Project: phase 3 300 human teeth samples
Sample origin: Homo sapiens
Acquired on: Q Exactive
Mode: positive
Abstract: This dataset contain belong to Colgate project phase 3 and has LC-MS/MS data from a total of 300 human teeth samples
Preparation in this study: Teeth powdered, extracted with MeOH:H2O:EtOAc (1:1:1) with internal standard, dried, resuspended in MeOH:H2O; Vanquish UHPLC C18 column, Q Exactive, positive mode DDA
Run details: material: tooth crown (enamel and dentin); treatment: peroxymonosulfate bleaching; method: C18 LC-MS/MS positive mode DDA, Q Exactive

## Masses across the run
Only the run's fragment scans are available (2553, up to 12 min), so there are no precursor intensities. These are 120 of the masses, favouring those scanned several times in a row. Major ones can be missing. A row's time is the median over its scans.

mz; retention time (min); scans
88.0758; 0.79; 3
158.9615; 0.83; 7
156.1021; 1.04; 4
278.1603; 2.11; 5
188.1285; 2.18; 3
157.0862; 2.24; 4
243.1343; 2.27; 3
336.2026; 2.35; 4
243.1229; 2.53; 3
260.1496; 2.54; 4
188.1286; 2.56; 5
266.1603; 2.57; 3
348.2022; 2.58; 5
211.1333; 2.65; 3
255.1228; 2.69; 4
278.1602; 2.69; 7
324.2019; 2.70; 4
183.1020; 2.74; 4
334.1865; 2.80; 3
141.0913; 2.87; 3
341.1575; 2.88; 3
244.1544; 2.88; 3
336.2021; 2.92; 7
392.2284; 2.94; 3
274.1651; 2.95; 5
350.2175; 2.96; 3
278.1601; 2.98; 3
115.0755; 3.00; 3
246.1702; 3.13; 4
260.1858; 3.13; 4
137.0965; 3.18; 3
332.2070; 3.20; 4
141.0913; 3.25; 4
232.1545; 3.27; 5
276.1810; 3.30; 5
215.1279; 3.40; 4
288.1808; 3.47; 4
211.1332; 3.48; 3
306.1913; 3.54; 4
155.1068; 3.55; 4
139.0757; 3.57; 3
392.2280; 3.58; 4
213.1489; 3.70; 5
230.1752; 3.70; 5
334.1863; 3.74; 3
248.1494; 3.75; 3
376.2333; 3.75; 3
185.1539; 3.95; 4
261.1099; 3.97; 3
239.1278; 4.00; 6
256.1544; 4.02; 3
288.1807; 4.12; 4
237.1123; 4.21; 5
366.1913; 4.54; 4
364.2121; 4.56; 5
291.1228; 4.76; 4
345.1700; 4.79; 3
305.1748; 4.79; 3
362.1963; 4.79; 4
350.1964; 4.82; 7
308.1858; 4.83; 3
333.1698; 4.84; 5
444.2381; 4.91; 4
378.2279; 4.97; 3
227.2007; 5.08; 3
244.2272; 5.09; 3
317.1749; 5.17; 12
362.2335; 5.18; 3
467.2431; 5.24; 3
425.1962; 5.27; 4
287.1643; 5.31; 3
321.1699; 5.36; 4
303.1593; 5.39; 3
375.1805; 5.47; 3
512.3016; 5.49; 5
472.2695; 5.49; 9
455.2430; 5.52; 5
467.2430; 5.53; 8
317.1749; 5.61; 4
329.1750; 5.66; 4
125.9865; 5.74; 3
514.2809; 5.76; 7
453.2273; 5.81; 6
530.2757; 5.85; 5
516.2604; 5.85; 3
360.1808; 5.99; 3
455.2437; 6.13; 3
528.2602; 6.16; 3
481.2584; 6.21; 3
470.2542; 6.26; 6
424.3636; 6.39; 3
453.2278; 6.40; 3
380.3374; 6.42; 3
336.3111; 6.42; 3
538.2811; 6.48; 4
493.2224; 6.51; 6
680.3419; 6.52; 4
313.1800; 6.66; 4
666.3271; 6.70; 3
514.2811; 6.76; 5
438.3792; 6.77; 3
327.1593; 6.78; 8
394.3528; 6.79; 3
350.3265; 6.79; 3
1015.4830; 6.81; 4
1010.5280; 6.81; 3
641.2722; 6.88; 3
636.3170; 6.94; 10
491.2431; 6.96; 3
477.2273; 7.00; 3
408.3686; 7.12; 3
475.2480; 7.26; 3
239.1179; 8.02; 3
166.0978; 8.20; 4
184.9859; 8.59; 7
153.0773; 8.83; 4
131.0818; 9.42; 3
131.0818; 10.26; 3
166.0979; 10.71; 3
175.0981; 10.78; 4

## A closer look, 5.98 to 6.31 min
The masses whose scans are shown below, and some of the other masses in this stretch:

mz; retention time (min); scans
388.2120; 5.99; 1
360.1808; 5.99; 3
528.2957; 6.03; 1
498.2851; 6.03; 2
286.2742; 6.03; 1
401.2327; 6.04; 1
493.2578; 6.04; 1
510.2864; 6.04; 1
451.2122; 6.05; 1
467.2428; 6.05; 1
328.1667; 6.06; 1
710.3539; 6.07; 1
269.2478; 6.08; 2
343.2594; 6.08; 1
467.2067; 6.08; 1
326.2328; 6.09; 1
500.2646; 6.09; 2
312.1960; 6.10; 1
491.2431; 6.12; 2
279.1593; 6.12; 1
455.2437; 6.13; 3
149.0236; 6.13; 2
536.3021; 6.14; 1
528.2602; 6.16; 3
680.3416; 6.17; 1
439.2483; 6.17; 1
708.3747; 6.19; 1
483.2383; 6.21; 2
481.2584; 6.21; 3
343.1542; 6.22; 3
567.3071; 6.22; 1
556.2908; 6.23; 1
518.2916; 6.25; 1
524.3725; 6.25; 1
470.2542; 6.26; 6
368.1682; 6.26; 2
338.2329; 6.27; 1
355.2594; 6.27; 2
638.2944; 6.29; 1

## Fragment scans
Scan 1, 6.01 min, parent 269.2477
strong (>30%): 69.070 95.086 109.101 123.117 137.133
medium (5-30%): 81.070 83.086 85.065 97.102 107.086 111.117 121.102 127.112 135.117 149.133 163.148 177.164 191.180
Ion C17H33O2+, likely [M+H]+ of C17H32O2; structure open. Confidence 0.86.
Candidates for C17H32O2 [M+H]+, with the chance of each: 0.16 CC(O)CC1C(C)(O)CCC2C(C)(C)CCCC21C | 0.84 none of these
Peaks: m/z 191.180 C14H23+ | m/z 137.133 C10H17+ | m/z 135.117 C10H15+ | m/z 127.112 C8H15O+ | m/z 123.117 C9H15+ | m/z 121.102 C9H13+ | m/z 111.117 C8H15+ | m/z 109.101 C8H13+ | m/z 107.086 C8H11+ | m/z 97.102 C7H13+ | m/z 95.086 C7H11+ | m/z 85.065 C5H9O+ | m/z 83.086 C6H11+ | m/z 81.070 C6H9+ | m/z 69.070 C5H9+

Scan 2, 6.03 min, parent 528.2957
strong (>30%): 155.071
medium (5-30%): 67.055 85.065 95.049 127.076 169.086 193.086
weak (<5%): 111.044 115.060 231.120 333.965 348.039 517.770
Candidate ion formulas, none certain: C30H42NO7+, score 0.80. If C30H42NO7+: fragment formulas: 193.086 C11H13O3+, 169.086 C9H13O3+, 155.071 C8H11O3+, 127.076 C7H11O2+, 111.044 C6H7O2+, 95.049 C6H7O+, 85.065 C5H9O+, 67.055 C5H7+.

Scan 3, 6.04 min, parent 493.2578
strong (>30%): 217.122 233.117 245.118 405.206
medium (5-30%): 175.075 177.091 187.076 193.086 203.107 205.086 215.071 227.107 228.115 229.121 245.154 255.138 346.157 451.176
Candidate ion formulas, none certain: C30H37O6+, score 0.72; C23H42O9P+, score 0.15. If C30H37O6+: fragments: 405.206 C26H29O4+, 255.138 C17H19O2+, 245.154 C16H21O2+, 245.118 C15H17O3+, 233.117 C14H17O3+, 227.107 C15H15O2+, 217.122 C14H17O2+, 215.071 C13H11O3+, 205.086 C12H13O3+, 203.107 C13H15O2+, 193.086 C11H13O3+, 187.076 C12H11O2+, 177.091 C11H13O2+, 175.075 C11H11O2+.

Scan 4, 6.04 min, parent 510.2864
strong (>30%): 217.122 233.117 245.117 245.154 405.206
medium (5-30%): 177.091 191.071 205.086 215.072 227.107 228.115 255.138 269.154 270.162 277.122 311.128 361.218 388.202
Candidate ion formulas, none certain: C30H40NO6+, score 0.74. If C30H40NO6+: fragments: 405.206 C26H29O4+, 361.218 C25H29O2+, 311.128 C19H19O4+, 277.122 C19H17O2+, 269.154 C18H21O2+, 255.138 C17H19O2+, 245.154 C16H21O2+, 245.117 C15H17O3+, 233.117 C14H17O3+, 227.107 C15H15O2+, 217.122 C14H17O2+, 215.072 C13H11O3+, 205.086 C12H13O3+, 191.071 C11H11O3+, 177.091 C11H13O2+.

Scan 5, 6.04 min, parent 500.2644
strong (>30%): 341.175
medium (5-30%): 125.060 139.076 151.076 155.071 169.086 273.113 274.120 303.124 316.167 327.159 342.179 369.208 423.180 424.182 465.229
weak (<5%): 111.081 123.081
Ion C28H38NO7+, likely [M+NH4]+ of C28H34O7; structure open. Confidence 0.84.
Peaks: m/z 465.229 C28H33O6+ | m/z 423.180 C25H27O6+ | m/z 369.208 C23H29O4+ | m/z 341.175 C21H25O4+ | m/z 327.159 C20H23O4+ | m/z 316.167 C19H24O4+• | m/z 303.124 C17H19O5+ | m/z 274.120 C16H18O4+• | m/z 273.113 C16H17O4+ | m/z 169.086 C9H13O3+ | m/z 155.071 C8H11O3+ | m/z 151.076 C9H11O2+ | m/z 139.076 C8H11O2+ | m/z 125.060 C7H9O2+ | m/z 111.081 C7H11O+

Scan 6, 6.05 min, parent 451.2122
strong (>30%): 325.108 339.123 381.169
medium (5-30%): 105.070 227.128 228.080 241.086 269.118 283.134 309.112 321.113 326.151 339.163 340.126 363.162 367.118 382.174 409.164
Ion formula probably C27H31O6+. Confidence 0.52.
Peaks: m/z 409.164 C24H25O6+ | m/z 381.169 C23H25O5+ | m/z 367.118 C21H19O6+ | m/z 339.123 C20H19O5+ | m/z 326.151 C20H22O4+• | m/z 325.108 C19H17O5+ | m/z 321.113 C20H17O4+ | m/z 309.112 C19H17O4+ | m/z 283.134 C18H19O3+ | m/z 269.118 C17H17O3+ | m/z 241.086 C15H13O3+ | m/z 227.128 C12H19O4+ | m/z 105.070 C8H9+

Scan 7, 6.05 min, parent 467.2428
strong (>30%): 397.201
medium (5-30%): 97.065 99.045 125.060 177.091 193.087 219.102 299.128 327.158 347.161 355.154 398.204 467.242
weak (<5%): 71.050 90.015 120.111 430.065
Candidate ion formulas, none certain: C28H35O6+, score 0.87. If C28H35O6+: assigned product ions: 397.201 C24H29O5+, 355.154 C21H23O5+, 327.158 C20H23O4+, 299.128 C18H19O4+, 219.102 C13H15O3+, 193.087 C11H13O3+, 177.091 C11H13O2+, 125.060 C7H9O2+, 99.045 C5H7O2+, 97.065 C6H9O+.

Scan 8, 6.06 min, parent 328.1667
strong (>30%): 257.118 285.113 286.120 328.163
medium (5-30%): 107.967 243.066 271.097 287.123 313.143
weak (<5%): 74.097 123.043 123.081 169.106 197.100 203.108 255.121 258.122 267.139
Likely metal adduct ion. Confidence 0.51.

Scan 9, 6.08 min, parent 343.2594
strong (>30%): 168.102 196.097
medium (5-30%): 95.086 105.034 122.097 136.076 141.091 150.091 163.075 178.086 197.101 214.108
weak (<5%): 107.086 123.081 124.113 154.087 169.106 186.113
Ion C18H35N2O4+, likely [M+NH4]+ of C18H31NO4; structure open. Confidence 0.99.
Peaks: m/z 214.108 C10H16NO4+ | m/z 178.086 C10H12NO2+ | m/z 168.102 C9H14NO2+ | m/z 163.075 C10H11O2+ | m/z 150.091 C9H12NO+ | m/z 141.091 C8H13O2+ | m/z 136.076 C8H10NO+ | m/z 122.097 C8H12N+ | m/z 107.086 C8H11+ | m/z 105.034 C7H5O+ | m/z 95.086 C7H11+

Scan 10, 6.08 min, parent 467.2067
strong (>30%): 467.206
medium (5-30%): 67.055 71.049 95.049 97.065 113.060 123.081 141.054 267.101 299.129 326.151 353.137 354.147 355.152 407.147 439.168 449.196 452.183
Ion formula probably C27H31O7+. Confidence 0.53.
Peaks: m/z 467.206 C27H31O7+ precursor | m/z 452.183 C26H28O7+• | m/z 449.196 C27H29O6+ | m/z 354.147 C21H22O5+• | m/z 326.151 C20H22O4+• | m/z 299.129 C18H19O4+ | m/z 267.101 C17H15O3+ | m/z 141.054 C7H9O3+ | m/z 113.060 C6H9O2+ | m/z 97.065 C6H9O+ | m/z 95.049 C6H7O+ | m/z 71.049 C4H7O+ | m/z 67.055 C5H7+

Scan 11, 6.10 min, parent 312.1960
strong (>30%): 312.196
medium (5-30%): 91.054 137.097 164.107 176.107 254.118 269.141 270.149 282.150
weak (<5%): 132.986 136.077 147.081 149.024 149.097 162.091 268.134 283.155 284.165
[M+H]+ of C20H25NO2; a weak lead is CC1=CC(=O)C(C(C)C)=CC1=Nc1cc(C(C)C)c(O)cc1C or something close to it. Confidence 0.50.
Candidates for C20H25NO2 [M+H]+, with the chance of each: 0.42 CC1=CC(=O)C(C(C)C)=CC1=Nc1cc(C(C)C)c(O)cc1C | 0.05 CC1=C(C)C(=Nc2c(C)c(C)c(O)c(C)c2C)C(C)=C(C)C1=O | 0.53 none of these
Peaks: m/z 312.196 C20H26NO2+ precursor | m/z 284.165 C18H22NO2+ | m/z 282.150 C18H20NO2+ | m/z 270.149 C17H20NO2+ | m/z 269.141 C17H19NO2+• | m/z 268.134 C17H18NO2+ | m/z 254.118 C16H16NO2+ | m/z 176.107 C11H14NO+ | m/z 164.107 C10H14NO+ | m/z 162.091 C10H12NO+ | m/z 149.097 C10H13O+ | m/z 147.081 C10H11O+ | m/z 137.097 C9H13O+ | m/z 136.077 C8H10NO+ | m/z 91.054 C7H7+

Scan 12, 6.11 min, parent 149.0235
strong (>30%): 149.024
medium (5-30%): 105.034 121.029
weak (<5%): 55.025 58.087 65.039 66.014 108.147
Ion formula C8H5O3+; adduct and structure open. May be an in-source fragment. Confidence 1.00.
Peaks: m/z 149.024 C8H5O3+ precursor | m/z 121.029 C7H5O2+ | m/z 105.034 C7H5O+ | m/z 65.039 C5H5+

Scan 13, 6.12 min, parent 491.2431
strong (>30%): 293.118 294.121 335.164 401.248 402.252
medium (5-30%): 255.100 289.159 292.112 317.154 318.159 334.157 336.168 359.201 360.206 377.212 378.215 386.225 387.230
Ion formula probably C30H35O6+. Confidence 0.64.
Peaks: m/z 401.248 C28H33O2+ | m/z 386.225 C27H30O2+• | m/z 377.212 C25H29O3+ | m/z 359.201 C25H27O2+ | m/z 335.164 C22H23O3+ | m/z 334.157 C22H22O3+• | m/z 317.154 C22H21O2+ | m/z 293.118 C19H17O3+ | m/z 289.159 C21H21O+

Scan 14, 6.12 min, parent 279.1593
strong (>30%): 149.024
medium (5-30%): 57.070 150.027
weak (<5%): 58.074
[M+H]+ of C16H22O4; a weak lead is Dibutyl phthalate, CCCCOC(=O)c1ccccc1C(=O)OCCCC or something close to it. Confidence 0.55. Class: Benzene and substituted derivatives.
Peaks: m/z 149.024 C8H5O3+ | m/z 57.070 C4H9+

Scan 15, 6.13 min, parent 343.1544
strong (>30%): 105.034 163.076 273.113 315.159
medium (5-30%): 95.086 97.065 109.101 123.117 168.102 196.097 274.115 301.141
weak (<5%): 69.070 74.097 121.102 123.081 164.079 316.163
[M+H]+ of C20H22O5; probably Di(propylene glycol) dibenzoate, CC(COCC(C)OC(=O)c1ccccc1)OC(=O)c1ccccc1 or a near isomer. Confidence 0.76.
Candidates for C20H22O5 [M+H]+, with the chance of each: 0.27 Di(propylene glycol) dibenzoate, CC(COCC(C)OC(=O)c1ccccc1)OC(=O)c1ccccc1 | 0.13 2-(2-benzoyloxypropoxy)propyl benzoate, CC(COC(=O)c1ccccc1)OCC(C)OC(=O)c1ccccc1 | 0.06 3-(3-benzoyloxypropoxy)propyl benzoate, O=C(OCCCOCCCOC(=O)c1ccccc1)c1ccccc1 | 0.54 none of these
Peaks: m/z 315.159 C19H23O4+ | m/z 273.113 C16H17O4+ | m/z 163.076 C10H11O2+ | m/z 123.117 C9H15+ | m/z 121.102 C9H13+ | m/z 109.101 C8H13+ | m/z 105.034 C7H5O+ | m/z 97.065 C6H9O+ | m/z 95.086 C7H11+ | m/z 69.070 C5H9+

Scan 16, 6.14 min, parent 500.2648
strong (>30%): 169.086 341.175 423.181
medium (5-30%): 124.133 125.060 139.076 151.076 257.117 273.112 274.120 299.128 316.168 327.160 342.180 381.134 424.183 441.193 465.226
Ion C28H38NO7+, likely [M+NH4]+ of C28H34O7; structure open. Confidence 0.84.
Peaks: m/z 465.226 C28H33O6+ | m/z 441.193 C25H29O7+ | m/z 423.181 C25H27O6+ | m/z 341.175 C21H25O4+ | m/z 327.160 C20H23O4+ | m/z 316.168 C19H24O4+• | m/z 299.128 C18H19O4+ | m/z 274.120 C16H18O4+• | m/z 273.112 C16H17O4+ | m/z 257.117 C16H17O3+ | m/z 169.086 C9H13O3+ | m/z 151.076 C9H11O2+ | m/z 139.076 C8H11O2+ | m/z 125.060 C7H9O2+

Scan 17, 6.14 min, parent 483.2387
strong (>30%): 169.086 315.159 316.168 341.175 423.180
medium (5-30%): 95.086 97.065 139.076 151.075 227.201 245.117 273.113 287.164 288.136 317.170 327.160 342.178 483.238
Ion formula probably C28H35O7+. Confidence 0.56.
Peaks: m/z 483.238 C28H35O7+ precursor | m/z 423.180 C25H27O6+ | m/z 341.175 C21H25O4+ | m/z 327.160 C20H23O4+ | m/z 316.168 C19H24O4+• | m/z 315.159 C19H23O4+ | m/z 288.136 C17H20O4+• | m/z 287.164 C18H23O3+ | m/z 273.113 C16H17O4+ | m/z 245.117 C15H17O3+ | m/z 227.201 C14H27O2+ | m/z 169.086 C9H13O3+ | m/z 151.075 C9H11O2+ | m/z 139.076 C8H11O2+ | m/z 97.065 C6H9O+ | m/z 95.086 C7H11+

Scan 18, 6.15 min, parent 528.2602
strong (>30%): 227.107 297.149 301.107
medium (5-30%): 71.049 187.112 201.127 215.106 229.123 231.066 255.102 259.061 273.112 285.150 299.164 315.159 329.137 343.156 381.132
Ion formula probably C29H38NO8+. A better scan would help confirm this. Confidence 0.78.
Peaks: m/z 381.132 C22H21O6+ | m/z 343.156 C20H23O5+ | m/z 315.159 C19H23O4+ | m/z 301.107 C17H17O5+ | m/z 299.164 C19H23O3+ | m/z 297.149 C19H21O3+ | m/z 285.150 C18H21O3+ | m/z 273.112 C16H17O4+ | m/z 259.061 C14H11O5+ | m/z 255.102 C16H15O3+ | m/z 231.066 C13H11O4+ | m/z 229.123 C15H17O2+ | m/z 227.107 C15H15O2+ | m/z 201.127 C14H17O+ | m/z 187.112 C13H15O+ | m/z 71.049 C4H7O+

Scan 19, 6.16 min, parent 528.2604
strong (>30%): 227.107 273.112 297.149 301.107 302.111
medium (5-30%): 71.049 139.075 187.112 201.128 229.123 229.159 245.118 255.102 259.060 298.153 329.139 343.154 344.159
Ion C29H38NO8+, likely [M+NH4]+ of C29H34O8; structure open. A better scan would help confirm this. Confidence 0.79.
Peaks: m/z 343.154 C20H23O5+ | m/z 329.139 C19H21O5+ | m/z 301.107 C17H17O5+ | m/z 297.149 C19H21O3+ | m/z 273.112 C16H17O4+ | m/z 259.060 C14H11O5+ | m/z 255.102 C16H15O3+ | m/z 245.118 C15H17O3+ | m/z 229.159 C16H21O+ | m/z 229.123 C15H17O2+ | m/z 227.107 C15H15O2+ | m/z 201.128 C14H17O+ | m/z 187.112 C13H15O+ | m/z 139.075 C8H11O2+ | m/z 71.049 C4H7O+

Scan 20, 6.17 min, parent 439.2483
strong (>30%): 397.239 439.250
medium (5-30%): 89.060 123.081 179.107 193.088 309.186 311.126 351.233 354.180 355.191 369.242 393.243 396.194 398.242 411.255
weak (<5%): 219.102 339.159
Ion C27H35O5+, likely [M+H]+ of C27H34O5; structure open. Confidence 0.72.
Peaks: m/z 439.250 C27H35O5+ precursor | m/z 411.255 C26H35O4+ | m/z 397.239 C25H33O4+ | m/z 396.194 C24H28O5+• | m/z 393.243 C26H33O3+ | m/z 369.242 C24H33O3+ | m/z 355.191 C22H27O4+ | m/z 351.233 C24H31O2+ | m/z 339.159 C21H23O4+ | m/z 309.186 C21H25O2+ | m/z 219.102 C13H15O3+ | m/z 179.107 C11H15O2+

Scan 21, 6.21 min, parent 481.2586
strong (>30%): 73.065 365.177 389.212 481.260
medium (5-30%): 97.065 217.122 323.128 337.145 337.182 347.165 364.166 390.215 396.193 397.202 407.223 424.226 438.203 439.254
Ion formula probably C29H37O6+. A better scan would help confirm this. Confidence 0.80.
Peaks: m/z 481.260 C29H37O6+ precursor | m/z 438.203 C26H30O6+• | m/z 424.226 C26H32O5+• | m/z 407.223 C26H31O4+ | m/z 397.202 C24H29O5+ | m/z 396.193 C24H28O5+• | m/z 389.212 C26H29O3+ | m/z 365.177 C23H25O4+ | m/z 364.166 C23H24O4+• | m/z 347.165 C23H23O3+ | m/z 337.182 C22H25O3+ | m/z 337.145 C21H21O4+ | m/z 323.128 C20H19O4+ | m/z 217.122 C14H17O2+ | m/z 97.065 C6H9O+ | m/z 73.065 C4H9O+

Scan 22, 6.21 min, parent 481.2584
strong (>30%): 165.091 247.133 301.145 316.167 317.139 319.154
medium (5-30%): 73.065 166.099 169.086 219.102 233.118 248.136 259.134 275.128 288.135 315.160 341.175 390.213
Ion formula probably C29H37O6+. Confidence 0.82.
Peaks: m/z 341.175 C21H25O4+ | m/z 319.154 C18H23O5+ | m/z 317.139 C18H21O5+ | m/z 316.167 C19H24O4+• | m/z 315.160 C19H23O4+ | m/z 301.145 C18H21O4+ | m/z 288.135 C17H20O4+• | m/z 275.128 C16H19O4+ | m/z 259.134 C16H19O3+ | m/z 247.133 C15H19O3+ | m/z 233.118 C14H17O3+ | m/z 219.102 C13H15O3+ | m/z 169.086 C9H13O3+ | m/z 166.099 C10H14O2+• | m/z 165.091 C10H13O2+ | m/z 73.065 C4H9O+

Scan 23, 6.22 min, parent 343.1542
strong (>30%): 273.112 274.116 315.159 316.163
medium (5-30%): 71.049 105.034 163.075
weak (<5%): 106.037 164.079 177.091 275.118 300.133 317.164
[M+H]+ of C20H22O5; probably Di(propylene glycol) dibenzoate, CC(COCC(C)OC(=O)c1ccccc1)OC(=O)c1ccccc1 or a near isomer. Confidence 0.76.
Candidates for C20H22O5 [M+H]+, with the chance of each: 0.27 Di(propylene glycol) dibenzoate, CC(COCC(C)OC(=O)c1ccccc1)OC(=O)c1ccccc1 | 0.13 2-(2-benzoyloxypropoxy)propyl benzoate, CC(COC(=O)c1ccccc1)OCC(C)OC(=O)c1ccccc1 | 0.06 3-(3-benzoyloxypropoxy)propyl benzoate, O=C(OCCCOCCCOC(=O)c1ccccc1)c1ccccc1 | 0.54 none of these
Peaks: m/z 315.159 C19H23O4+ | m/z 273.112 C16H17O4+ | m/z 163.075 C10H11O2+ | m/z 105.034 C7H5O+ | m/z 71.049 C4H7O+

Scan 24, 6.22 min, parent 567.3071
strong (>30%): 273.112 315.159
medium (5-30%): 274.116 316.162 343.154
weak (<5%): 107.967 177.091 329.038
Candidate ion formulas, none certain: C32H43N2O7+, score 0.35.

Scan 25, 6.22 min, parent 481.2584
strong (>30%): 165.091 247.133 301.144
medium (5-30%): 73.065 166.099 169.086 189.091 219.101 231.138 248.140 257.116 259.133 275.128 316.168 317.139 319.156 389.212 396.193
Ion formula probably C29H37O6+. Confidence 0.82.
Peaks: m/z 389.212 C26H29O3+ | m/z 319.156 C18H23O5+ | m/z 317.139 C18H21O5+ | m/z 316.168 C19H24O4+• | m/z 301.144 C18H21O4+ | m/z 275.128 C16H19O4+ | m/z 259.133 C16H19O3+ | m/z 247.133 C15H19O3+ | m/z 231.138 C15H19O2+ | m/z 219.101 C13H15O3+ | m/z 189.091 C12H13O2+ | m/z 169.086 C9H13O3+ | m/z 166.099 C10H14O2+• | m/z 165.091 C10H13O2+ | m/z 73.065 C4H9O+

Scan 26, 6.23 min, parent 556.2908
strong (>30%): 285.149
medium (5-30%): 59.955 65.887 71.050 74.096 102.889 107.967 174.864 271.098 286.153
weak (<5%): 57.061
Small ions: 74.096 C4H12N+, 71.050 C4H7O+.

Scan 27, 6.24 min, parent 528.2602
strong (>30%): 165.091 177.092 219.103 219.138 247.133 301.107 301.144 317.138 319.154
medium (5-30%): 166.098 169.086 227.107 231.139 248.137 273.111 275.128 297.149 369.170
Ion C29H38NO8+, likely [M+NH4]+ of C29H34O8; structure open. Confidence 0.90.
Peaks: m/z 369.170 C22H25O5+ | m/z 319.154 C18H23O5+ | m/z 317.138 C18H21O5+ | m/z 301.144 C18H21O4+ | m/z 301.107 C17H17O5+ | m/z 297.149 C19H21O3+ | m/z 275.128 C16H19O4+ | m/z 247.133 C15H19O3+ | m/z 231.139 C15H19O2+ | m/z 227.107 C15H15O2+ | m/z 219.138 C14H19O2+ | m/z 219.103 C13H15O3+ | m/z 177.092 C11H13O2+ | m/z 169.086 C9H13O3+ | m/z 165.091 C10H13O2+

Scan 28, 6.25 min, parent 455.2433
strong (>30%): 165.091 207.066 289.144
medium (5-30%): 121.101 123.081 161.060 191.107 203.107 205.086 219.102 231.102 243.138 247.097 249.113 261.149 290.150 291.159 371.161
Ion formula probably C27H35O6+. Confidence 0.84.
Peaks: m/z 291.159 C17H23O4+ | m/z 289.144 C17H21O4+ | m/z 261.149 C16H21O3+ | m/z 249.113 C14H17O4+ | m/z 247.097 C14H15O4+ | m/z 243.138 C16H19O2+ | m/z 231.102 C14H15O3+ | m/z 219.102 C13H15O3+ | m/z 207.066 C11H11O4+ | m/z 205.086 C12H13O3+ | m/z 203.107 C13H15O2+ | m/z 191.107 C12H15O2+ | m/z 165.091 C10H13O2+ | m/z 161.060 C10H9O2+ | m/z 121.101 C9H13+

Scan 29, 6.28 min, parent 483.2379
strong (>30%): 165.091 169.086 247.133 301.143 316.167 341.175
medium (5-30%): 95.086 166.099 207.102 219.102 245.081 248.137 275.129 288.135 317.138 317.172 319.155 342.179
Small ions: 95.086 C7H11+.

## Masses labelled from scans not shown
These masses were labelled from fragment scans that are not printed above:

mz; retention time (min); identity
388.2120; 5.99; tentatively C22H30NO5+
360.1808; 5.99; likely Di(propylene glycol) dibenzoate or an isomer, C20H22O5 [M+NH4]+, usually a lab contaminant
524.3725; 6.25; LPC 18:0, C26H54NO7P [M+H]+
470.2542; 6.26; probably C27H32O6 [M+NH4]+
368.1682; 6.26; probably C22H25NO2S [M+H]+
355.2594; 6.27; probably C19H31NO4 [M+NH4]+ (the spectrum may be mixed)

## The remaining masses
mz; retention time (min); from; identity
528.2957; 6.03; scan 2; not assigned
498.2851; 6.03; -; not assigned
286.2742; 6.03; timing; probably [M+NH4]+ of the molecule that gives 269.2478 (C17H32O2)
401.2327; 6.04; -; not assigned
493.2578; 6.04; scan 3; not assigned
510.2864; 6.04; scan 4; not assigned
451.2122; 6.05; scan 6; tentatively C27H31O6+
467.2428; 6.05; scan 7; not assigned
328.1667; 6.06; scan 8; probably a metal adduct ion
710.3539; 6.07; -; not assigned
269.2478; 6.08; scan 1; probably C17H32O2 [M+H]+
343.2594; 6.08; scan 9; probably C18H31NO4 [M+NH4]+
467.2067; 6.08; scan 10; tentatively C27H31O7+
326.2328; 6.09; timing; probably [M+H]+ of the molecule that gives 343.2594 (C18H31NO4)
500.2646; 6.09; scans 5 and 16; probably C28H34O7 [M+NH4]+
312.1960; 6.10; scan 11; tentatively CC1=CC(=O)C(C(C)C)=CC1=Nc1cc(C(C)C)c(O)cc1C or an isomer, C20H25NO2 [M+H]+
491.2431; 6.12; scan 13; tentatively C30H35O6+
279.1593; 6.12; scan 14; tentatively Dibutyl phthalate or an isomer, C16H22O4 [M+H]+, usually a lab contaminant
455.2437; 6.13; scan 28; tentatively C27H35O6+
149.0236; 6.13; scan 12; C8H5O3+
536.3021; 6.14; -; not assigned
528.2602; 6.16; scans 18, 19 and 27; probably C29H34O8 [M+NH4]+
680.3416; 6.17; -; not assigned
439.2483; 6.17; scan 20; probably C27H34O5 [M+H]+
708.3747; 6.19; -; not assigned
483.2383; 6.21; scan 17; tentatively C28H35O7+
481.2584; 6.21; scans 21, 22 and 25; tentatively C29H37O6+
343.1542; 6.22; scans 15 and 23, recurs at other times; likely Di(propylene glycol) dibenzoate or an isomer, C20H22O5 [M+H]+, usually a lab contaminant (perhaps background, or a peak's tail)
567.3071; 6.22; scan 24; not assigned
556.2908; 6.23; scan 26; not assigned
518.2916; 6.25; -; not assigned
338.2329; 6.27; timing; probably [M+H]+ of the molecule that gives 355.2594 (C19H31NO4)
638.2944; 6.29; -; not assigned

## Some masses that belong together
- At 6.08 min, 2 masses probably come from one molecule, C17H32O2: 269.2478 [M+H]+ and 286.2742 [M+NH4]+.
- At 6.08 min, 2 masses probably come from one molecule, C18H31NO4: 343.2594 [M+NH4]+ and 326.2328 [M+H]+.
- At 6.27 min, 2 masses probably come from one molecule, C19H31NO4: 355.2594 [M+NH4]+ and 338.2329 [M+H]+.